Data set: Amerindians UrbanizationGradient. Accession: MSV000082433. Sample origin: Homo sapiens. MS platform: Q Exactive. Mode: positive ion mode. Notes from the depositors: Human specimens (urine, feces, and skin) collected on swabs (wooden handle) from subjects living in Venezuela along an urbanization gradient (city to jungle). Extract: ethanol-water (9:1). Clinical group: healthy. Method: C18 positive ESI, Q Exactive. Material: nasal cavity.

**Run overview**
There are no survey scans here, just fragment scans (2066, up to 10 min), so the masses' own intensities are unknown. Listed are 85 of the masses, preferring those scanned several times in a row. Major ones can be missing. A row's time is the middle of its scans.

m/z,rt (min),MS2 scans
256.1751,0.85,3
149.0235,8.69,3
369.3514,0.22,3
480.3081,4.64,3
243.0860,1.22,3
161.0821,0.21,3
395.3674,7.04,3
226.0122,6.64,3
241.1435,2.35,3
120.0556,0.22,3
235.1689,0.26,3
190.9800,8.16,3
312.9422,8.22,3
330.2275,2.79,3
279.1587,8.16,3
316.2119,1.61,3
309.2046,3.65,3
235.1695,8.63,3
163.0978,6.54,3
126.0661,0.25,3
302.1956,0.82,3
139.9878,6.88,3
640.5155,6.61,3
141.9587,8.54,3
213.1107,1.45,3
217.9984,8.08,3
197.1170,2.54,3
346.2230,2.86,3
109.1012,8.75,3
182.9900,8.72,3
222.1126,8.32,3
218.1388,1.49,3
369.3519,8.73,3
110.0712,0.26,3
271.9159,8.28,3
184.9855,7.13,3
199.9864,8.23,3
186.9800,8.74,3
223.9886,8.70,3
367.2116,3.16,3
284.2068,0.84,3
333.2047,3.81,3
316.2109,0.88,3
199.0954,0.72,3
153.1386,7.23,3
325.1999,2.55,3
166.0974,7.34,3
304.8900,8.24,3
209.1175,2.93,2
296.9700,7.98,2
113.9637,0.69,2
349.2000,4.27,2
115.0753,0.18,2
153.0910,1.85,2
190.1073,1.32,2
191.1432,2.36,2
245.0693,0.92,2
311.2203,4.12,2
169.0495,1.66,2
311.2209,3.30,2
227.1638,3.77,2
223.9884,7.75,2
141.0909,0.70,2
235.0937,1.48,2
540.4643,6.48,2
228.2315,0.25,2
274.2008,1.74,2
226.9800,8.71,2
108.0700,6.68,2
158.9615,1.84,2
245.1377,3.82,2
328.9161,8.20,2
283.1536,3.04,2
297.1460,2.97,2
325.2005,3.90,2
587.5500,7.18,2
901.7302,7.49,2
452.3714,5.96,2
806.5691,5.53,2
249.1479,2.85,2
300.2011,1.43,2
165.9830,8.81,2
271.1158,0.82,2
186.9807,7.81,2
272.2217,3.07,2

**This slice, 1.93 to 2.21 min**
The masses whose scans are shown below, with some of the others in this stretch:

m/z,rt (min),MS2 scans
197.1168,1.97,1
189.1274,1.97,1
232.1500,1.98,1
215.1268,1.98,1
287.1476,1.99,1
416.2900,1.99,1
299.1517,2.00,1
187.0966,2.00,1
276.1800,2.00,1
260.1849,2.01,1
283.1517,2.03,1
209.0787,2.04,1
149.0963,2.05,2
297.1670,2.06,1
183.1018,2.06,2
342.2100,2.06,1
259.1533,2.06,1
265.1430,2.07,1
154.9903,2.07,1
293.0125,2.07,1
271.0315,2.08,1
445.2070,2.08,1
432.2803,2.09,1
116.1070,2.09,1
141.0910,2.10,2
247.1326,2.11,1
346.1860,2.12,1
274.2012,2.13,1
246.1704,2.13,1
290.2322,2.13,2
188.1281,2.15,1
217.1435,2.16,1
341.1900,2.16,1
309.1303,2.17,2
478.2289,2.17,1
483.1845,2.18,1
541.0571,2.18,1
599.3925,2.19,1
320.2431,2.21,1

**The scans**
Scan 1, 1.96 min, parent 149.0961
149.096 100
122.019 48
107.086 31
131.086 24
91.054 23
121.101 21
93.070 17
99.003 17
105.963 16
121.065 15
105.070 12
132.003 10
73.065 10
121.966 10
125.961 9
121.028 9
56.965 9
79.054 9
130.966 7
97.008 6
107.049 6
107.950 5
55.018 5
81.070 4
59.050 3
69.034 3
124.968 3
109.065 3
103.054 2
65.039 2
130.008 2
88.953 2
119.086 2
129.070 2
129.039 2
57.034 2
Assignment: Composition C10H13O+; not identified further. Estimated probability 1.00.
Peak formulas, by exact mass: 149.096 C10H13O+ precursor; 131.086 C10H11+ (loss of H2O); 121.065 C8H9O+ (loss of C2H4); 119.086 C9H11+ (loss of CH2O); 109.065 C7H9O+ (loss of C3H4); 107.086 C8H11+ (loss of C2H2O); 107.049 C7H7O+ (loss of C3H6); 105.070 C8H9+ (loss of C2H4O); 103.054 C8H7+ (loss of C2H6O); 93.070 C7H9+ (loss of C3H4O); 91.054 C7H7+ (loss of C3H6O); 81.070 C6H9+ (loss of C4H4O); 79.054 C6H7+ (loss of C4H6O); 73.065 C4H9O+ (loss of C6H4); 69.034 C4H5O+ (loss of C6H8); 65.039 C5H5+ (loss of C5H8O); 59.050 C3H7O+ (loss of C7H6); 55.018 C3H3O+ (loss of C7H10)

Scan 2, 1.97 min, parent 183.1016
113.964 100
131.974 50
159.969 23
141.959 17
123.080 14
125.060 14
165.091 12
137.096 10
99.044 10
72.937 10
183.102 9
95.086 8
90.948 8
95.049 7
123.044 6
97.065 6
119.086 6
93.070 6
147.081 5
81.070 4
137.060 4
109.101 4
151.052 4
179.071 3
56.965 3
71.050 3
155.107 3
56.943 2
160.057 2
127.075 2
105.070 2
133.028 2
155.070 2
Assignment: Ion C10H15O3+, likely [M+H]+ of C10H14O3; structure open. Much of the strong signal is not assigned to this ion.

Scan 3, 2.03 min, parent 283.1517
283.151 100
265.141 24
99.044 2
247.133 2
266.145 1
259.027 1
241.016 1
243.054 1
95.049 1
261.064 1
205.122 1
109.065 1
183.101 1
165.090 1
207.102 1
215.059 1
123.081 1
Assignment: Ion C13H24NaO5+, likely [M+Na]+ of C13H24O5; structure open. Estimated probability 0.81.
Peak formulas, by exact mass: 283.151 C13H24NaO5+ precursor; 265.141 C13H22NaO4+ (loss of H2O); 99.044 C5H7O2+ (loss of C8H17NaO3)

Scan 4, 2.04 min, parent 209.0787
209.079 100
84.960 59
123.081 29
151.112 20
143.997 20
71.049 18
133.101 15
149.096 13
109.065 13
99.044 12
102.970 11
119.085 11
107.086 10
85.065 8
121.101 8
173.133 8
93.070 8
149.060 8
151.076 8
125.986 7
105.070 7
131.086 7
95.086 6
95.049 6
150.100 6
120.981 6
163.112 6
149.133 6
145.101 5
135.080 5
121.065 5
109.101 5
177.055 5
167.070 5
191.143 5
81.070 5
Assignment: Ion formula probably C9H14NaO4+.

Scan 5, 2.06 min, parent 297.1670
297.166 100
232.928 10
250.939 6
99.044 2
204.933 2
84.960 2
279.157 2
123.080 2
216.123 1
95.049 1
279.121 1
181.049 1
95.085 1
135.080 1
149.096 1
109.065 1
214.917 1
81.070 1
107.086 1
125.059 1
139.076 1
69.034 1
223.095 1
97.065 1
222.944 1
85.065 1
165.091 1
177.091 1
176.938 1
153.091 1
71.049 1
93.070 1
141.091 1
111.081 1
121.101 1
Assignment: Reads as inorganic or metal-containing ion. This scan alone may not settle the call. Estimated probability 0.78.

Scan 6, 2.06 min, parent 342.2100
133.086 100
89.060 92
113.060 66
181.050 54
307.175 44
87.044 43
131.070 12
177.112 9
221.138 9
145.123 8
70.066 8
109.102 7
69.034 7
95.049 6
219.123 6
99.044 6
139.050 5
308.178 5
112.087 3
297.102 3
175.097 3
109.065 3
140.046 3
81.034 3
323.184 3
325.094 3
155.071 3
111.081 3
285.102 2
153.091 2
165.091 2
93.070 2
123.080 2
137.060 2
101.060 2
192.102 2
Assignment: Ion C14H32NO8+, likely [M+NH4]+ of C14H28O8; structure open. Estimated probability 0.86. Class: Organooxygen compounds. This scan alone may not settle the call.
Peak formulas, by exact mass: 307.175 C14H27O7+ (loss of H2O + NH3); 221.138 C10H21O5+ (loss of C4H11NO3); 181.050 C9H9O4+; 177.112 C8H17O4+ (loss of C6H15NO4); 145.123 C8H17O2+ (loss of C6H15NO6); 131.070 C6H11O3+; 113.060 C6H9O2+; 109.102 C8H13+; 99.044 C5H7O2+; 95.049 C6H7O+; 89.060 C4H9O2+; 87.044 C4H7O2+; 69.034 C4H5O+

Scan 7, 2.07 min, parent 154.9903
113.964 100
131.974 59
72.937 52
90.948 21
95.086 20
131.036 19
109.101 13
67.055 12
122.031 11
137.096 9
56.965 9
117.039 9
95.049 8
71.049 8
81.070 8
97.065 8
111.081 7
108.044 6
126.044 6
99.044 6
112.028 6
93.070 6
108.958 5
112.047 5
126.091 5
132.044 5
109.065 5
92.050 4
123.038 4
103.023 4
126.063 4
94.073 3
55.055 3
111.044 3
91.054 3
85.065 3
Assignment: Probably not a sample metabolite as such: iron adduct ion, FeC4H7N2O+. Estimated probability 0.96.

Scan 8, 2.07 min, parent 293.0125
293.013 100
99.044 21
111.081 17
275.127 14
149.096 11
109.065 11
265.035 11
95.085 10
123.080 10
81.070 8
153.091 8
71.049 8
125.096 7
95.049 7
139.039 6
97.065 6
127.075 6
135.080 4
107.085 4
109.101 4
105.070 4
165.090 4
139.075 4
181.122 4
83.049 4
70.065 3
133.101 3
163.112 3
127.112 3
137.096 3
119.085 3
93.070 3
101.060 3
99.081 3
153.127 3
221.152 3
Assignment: Composition C9H10N4NaO2S2+; not identified further. This ion alone may not settle the call.

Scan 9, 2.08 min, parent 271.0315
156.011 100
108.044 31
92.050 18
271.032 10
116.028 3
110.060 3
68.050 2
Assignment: sulfamethizole, C9H10N4O2S2, [M+H]+, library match (level 2). SMILES Cc1nnc(NS(=O)(=O)c2ccc(N)cc2)s1.
Peak formulas, by exact mass: 271.032 C9H11N4O2S2+ precursor; 156.011 C6H6NO2S+ (loss of C3H5N3S); 116.028 C3H6N3S+ (loss of C6H5NO2S); 110.060 C6H8NO+ (loss of C3H3N3OS2); 108.044 C6H6NO+ (loss of C3H5N3OS2); 92.050 C6H6N+ (loss of C3H5N3O2S2)

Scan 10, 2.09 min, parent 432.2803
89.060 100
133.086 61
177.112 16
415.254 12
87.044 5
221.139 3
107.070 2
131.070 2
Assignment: [M+NH4]+ of C18H38O10, probably Nonaethylene glycol, OCCOCCOCCOCCOCCOCCOCCOCCOCCO. Estimated probability 0.88.
Candidates for C18H38O10 [M+NH4]+, with the chance of each: Nonaethylene glycol, OCCOCCOCCOCCOCCOCCOCCOCCOCCO (0.88); something else (0.12)
Peak formulas, by exact mass: 415.254 C18H39O10+ (loss of NH3); 177.112 C8H17O4+; 89.060 C4H9O2+; 87.044 C4H7O2+

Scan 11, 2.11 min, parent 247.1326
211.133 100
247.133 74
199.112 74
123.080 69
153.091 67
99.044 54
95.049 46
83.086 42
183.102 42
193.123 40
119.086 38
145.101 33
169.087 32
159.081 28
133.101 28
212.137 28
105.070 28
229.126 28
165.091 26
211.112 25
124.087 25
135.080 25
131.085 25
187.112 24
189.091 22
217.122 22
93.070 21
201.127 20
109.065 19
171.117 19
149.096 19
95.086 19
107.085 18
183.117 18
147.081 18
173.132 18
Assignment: Composition C15H19O3+; not identified further. Estimated probability 1.00.
Peak formulas, by exact mass: 247.133 C15H19O3+ precursor; 217.122 C14H17O2+ (loss of CH2O); 211.112 C15H15O+ (loss of 2 H2O); 201.127 C14H17O+ (loss of CH2O2); 199.112 C14H15O+ (loss of CH4O2); 193.123 C12H17O2+ (loss of C3H2O); 189.091 C12H13O2+ (loss of C3H6O); 187.112 C13H15O+ (loss of C2H4O2); 183.117 C14H15+ (loss of CH2O2 + H2O); 183.102 C10H15O3+ (loss of C5H4); 173.132 C13H17+ (loss of C2H2O3); 171.117 C13H15+ (loss of C2H4O3); 169.087 C9H13O3+ (loss of C6H6); 165.091 C10H13O2+ (loss of C5H6O); 159.081 C11H11O+ (loss of C4H8O2); 153.091 C9H13O2+ (loss of C6H6O); 149.096 C10H13O+ (loss of C5H6O2); 147.081 C10H11O+ (loss of C5H8O2); 145.101 C11H13+ (loss of C4H6O3); 135.080 C9H11O+ (loss of C6H8O2); 131.085 C10H11+ (loss of C5H8O3); 119.086 C9H11+ (loss of C6H8O3); 109.065 C7H9O+ (loss of C8H10O2); 107.085 C8H11+ (loss of C7H8O3); 105.070 C8H9+ (loss of C7H10O3); 99.044 C5H7O2+ (loss of C10H12O); 95.086 C7H11+ (loss of C8H8O3); 95.049 C6H7O+ (loss of C9H12O2); 93.070 C7H9+ (loss of C8H10O3); 83.086 C6H11+ (loss of C9H8O3)

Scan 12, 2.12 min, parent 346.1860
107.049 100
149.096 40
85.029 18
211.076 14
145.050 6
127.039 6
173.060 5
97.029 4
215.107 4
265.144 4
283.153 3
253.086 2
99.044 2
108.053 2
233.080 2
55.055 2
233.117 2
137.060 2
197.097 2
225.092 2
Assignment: [M+NH4]+ of C16H24O7; a weak lead is Rhododendrin, CC(CCc1ccc(O)cc1)OC1OC(CO)C(O)C(O)C1O or something close to it. Estimated probability 0.69. Class: Fatty Acyls.
Peak formulas, by exact mass: 173.060 C11H9O2+; 149.096 C10H13O+ (loss of C6H15NO6); 145.050 C6H9O4+; 127.039 C6H7O3+; 107.049 C7H7O+; 97.029 C5H5O2+; 85.029 C4H5O2+

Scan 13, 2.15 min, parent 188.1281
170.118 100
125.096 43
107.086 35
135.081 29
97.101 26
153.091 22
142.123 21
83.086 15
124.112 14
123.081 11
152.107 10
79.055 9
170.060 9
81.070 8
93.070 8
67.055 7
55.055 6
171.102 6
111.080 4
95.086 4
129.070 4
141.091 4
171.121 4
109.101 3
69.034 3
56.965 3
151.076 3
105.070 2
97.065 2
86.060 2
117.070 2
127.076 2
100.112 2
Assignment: Tentatively 9-amino-9-oxononanoic acid, NC(=O)CCCCCCCC(=O)O (C9H17NO3, [M+H]+). Estimated probability 0.52.
Candidates for C9H17NO3 [M+H]+, with the chance of each: 9-amino-9-oxononanoic acid, NC(=O)CCCCCCCC(=O)O (0.52); 8-amino-7-oxononanoic acid, CC(N)C(=O)CCCCCC(=O)O (0.07); 8-amino-2-methyl-8-oxooctanoic acid, CC(CCCCCC(N)=O)C(=O)O (0.05); something else (0.36)
Peak formulas, by exact mass: 171.102 C9H15O3+ (loss of NH3); 170.118 C9H16NO2+ (loss of H2O); 153.091 C9H13O2+ (loss of H2O + NH3); 152.107 C9H14NO+ (loss of 2 H2O); 142.123 C8H16NO+ (loss of CH2O2); 135.081 C9H11O+ (loss of 2 H2O + NH3); 124.112 C8H14N+ (loss of CH2O2 + H2O); 111.080 C7H11O+ (loss of C2H7NO2); 107.086 C8H11+; 97.101 C7H13+ (loss of C2H5NO3); 95.086 C7H11+ (loss of C2H7NO3); 93.070 C7H9+; 83.086 C6H11+ (loss of C3H7NO3); 81.070 C6H9+ (loss of C3H9NO3); 79.055 C6H7+; 67.055 C5H7+ (loss of C4H11NO3); 55.055 C4H7+ (loss of C5H11NO3)

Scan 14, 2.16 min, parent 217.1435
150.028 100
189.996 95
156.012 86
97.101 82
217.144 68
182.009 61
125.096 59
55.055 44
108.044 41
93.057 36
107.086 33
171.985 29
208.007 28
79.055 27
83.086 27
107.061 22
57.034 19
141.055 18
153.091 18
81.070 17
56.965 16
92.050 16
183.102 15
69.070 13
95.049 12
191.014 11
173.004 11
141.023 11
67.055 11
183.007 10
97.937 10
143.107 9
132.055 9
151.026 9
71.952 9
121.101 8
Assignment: Composition C11H21O4+; not identified further. Much of the strong signal is not assigned to this ion.

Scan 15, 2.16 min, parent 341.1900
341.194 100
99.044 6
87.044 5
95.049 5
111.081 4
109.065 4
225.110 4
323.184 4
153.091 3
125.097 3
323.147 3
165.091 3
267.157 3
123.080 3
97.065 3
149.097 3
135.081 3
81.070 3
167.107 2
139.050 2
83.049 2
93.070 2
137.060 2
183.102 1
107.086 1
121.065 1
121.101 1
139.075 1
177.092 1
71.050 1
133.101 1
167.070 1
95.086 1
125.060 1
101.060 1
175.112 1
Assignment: Low-mass fragments fit 149.097 C10H13O+, 107.086 C8H11+, 95.086 C7H11+, 93.070 C7H9+, 87.044 C4H7O2+, 81.070 C6H9+. No formula scored well. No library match.

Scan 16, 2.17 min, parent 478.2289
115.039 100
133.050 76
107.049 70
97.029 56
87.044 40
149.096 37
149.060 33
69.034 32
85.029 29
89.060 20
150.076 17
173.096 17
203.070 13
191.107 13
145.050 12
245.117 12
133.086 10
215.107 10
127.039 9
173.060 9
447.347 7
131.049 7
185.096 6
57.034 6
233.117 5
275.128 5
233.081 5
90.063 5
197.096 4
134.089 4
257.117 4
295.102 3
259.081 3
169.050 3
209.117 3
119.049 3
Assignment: Level 2: C21H32O11 | [M+NH4]+ | c1(CCC(C)OC2OC(COC3OCC(O)(CO)C3O)C(O)C(O)C2O)ccc(O)cc1 No standard was run, so an isomer is possible.
Peak formulas, by exact mass: 245.117 C15H17O3+; 233.117 C14H17O3+; 233.081 C13H13O4+; 215.107 C14H15O2+; 203.070 C12H11O3+; 197.096 C14H13O+; 191.107 C12H15O2+; 185.096 C13H13O+; 173.096 C12H13O+; 173.060 C11H9O2+; 169.050 C8H9O4+; 150.076 C5H12NO4+; 149.096 C10H13O+; 149.060 C9H9O2+; 145.050 C6H9O4+; 133.050 C5H9O4+; 131.049 C9H7O+; 127.039 C6H7O3+; 119.049 C8H7O+; 115.039 C5H7O3+; 107.049 C7H7O+; 97.029 C5H5O2+; 87.044 C4H7O2+; 85.029 C4H5O2+; 69.034 C4H5O+; 57.034 C3H5O+

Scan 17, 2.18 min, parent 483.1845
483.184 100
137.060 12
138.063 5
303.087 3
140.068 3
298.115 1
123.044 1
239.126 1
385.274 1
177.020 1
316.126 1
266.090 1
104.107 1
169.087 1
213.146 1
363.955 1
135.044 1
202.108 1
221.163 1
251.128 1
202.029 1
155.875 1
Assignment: Elutes with scan 16, and together they fit one molecule, C21H32O11, as [M+NH4]+ there and [M+Na]+ here. The ion is then C21H32NaO11+.
Peak formulas, by exact mass: 483.184 C21H32NaO11+ precursor; 251.128 C14H19O4+; 239.126 C11H20NaO4+; 213.146 C10H22NaO3+; 169.087 C9H13O3+; 137.060 C8H9O2+; 135.044 C8H7O2+; 123.044 C7H7O2+

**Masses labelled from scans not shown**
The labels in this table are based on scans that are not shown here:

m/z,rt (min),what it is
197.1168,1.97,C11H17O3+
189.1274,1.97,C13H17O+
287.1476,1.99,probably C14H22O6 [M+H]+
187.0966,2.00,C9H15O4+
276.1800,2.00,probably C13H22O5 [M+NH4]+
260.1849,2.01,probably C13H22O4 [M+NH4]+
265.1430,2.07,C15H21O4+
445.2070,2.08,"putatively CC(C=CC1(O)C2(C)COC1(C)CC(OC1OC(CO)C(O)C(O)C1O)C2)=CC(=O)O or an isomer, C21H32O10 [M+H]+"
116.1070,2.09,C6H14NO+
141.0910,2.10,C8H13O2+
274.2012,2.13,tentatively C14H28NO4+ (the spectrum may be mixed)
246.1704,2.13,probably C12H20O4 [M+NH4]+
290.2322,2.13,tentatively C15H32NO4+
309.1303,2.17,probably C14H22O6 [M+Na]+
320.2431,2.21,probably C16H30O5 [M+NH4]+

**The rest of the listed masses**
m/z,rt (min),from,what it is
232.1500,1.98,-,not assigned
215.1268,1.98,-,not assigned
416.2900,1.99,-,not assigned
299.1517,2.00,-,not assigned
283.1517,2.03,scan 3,probably C13H24O5 [M+Na]+
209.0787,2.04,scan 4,tentatively C9H14NaO4+
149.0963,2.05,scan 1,C10H13O+
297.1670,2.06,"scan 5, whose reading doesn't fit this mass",not assigned
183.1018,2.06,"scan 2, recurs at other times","probably C10H14O3 [M+H]+ (the spectrum may be mixed) (perhaps background, or a peak's tail)"
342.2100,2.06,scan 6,probably C14H28O8 [M+NH4]+
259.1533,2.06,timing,probably [M+H]+ of the molecule that gives 276.1800 (C13H22O5)
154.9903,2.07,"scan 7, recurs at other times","probably an iron adduct ion (perhaps background, or a peak's tail)"
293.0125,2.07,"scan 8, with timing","probably [M+Na]+ of the molecule that gives 271.0315 (putatively sulfamethizole), often an added standard"
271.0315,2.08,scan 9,"putatively sulfamethizole, C9H10N4O2S2 [M+H]+, often an added standard"
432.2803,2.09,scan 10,"likely Nonaethylene glycol, C18H38O10 [M+NH4]+, usually a lab contaminant"
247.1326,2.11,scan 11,C15H19O3+
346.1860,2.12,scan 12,"tentatively Rhododendrin or an isomer, C16H24O7 [M+NH4]+"
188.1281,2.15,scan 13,"tentatively 9-amino-9-oxononanoic acid, C9H17NO3 [M+H]+"
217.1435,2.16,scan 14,probably C11H21O4+ (the spectrum may be mixed)
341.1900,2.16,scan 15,not assigned
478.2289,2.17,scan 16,"putatively CC(CCc1ccc(O)cc1)OC1OC(COC2OCC(O)(CO)C2O)C(O)C(O)C1O or an isomer, C21H32O11 [M+NH4]+"
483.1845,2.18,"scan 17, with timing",probably [M+Na]+ of the molecule that gives 478.2289 (C21H32O11)
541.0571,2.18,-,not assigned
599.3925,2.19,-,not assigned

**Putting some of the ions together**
- At 2.00 min, 2 masses probably come from one molecule, C13H22O5: 276.1800 [M+NH4]+ and 259.1533 [M+H]+.
- At 2.08 min, 2 masses probably come from one molecule, putatively sulfamethizole (C9H10N4O2S2), often an added standard: 271.0315 [M+H]+ and 293.0125 [M+Na]+.
- At 2.17 min, 2 masses probably come from one molecule, putatively CC(CCc1ccc(O)cc1)OC1OC(COC2OCC(O)(CO)C2O)C(O)C(O)C1O or an isomer (C21H32O11): 478.2289 [M+NH4]+ and 483.1845 [M+Na]+.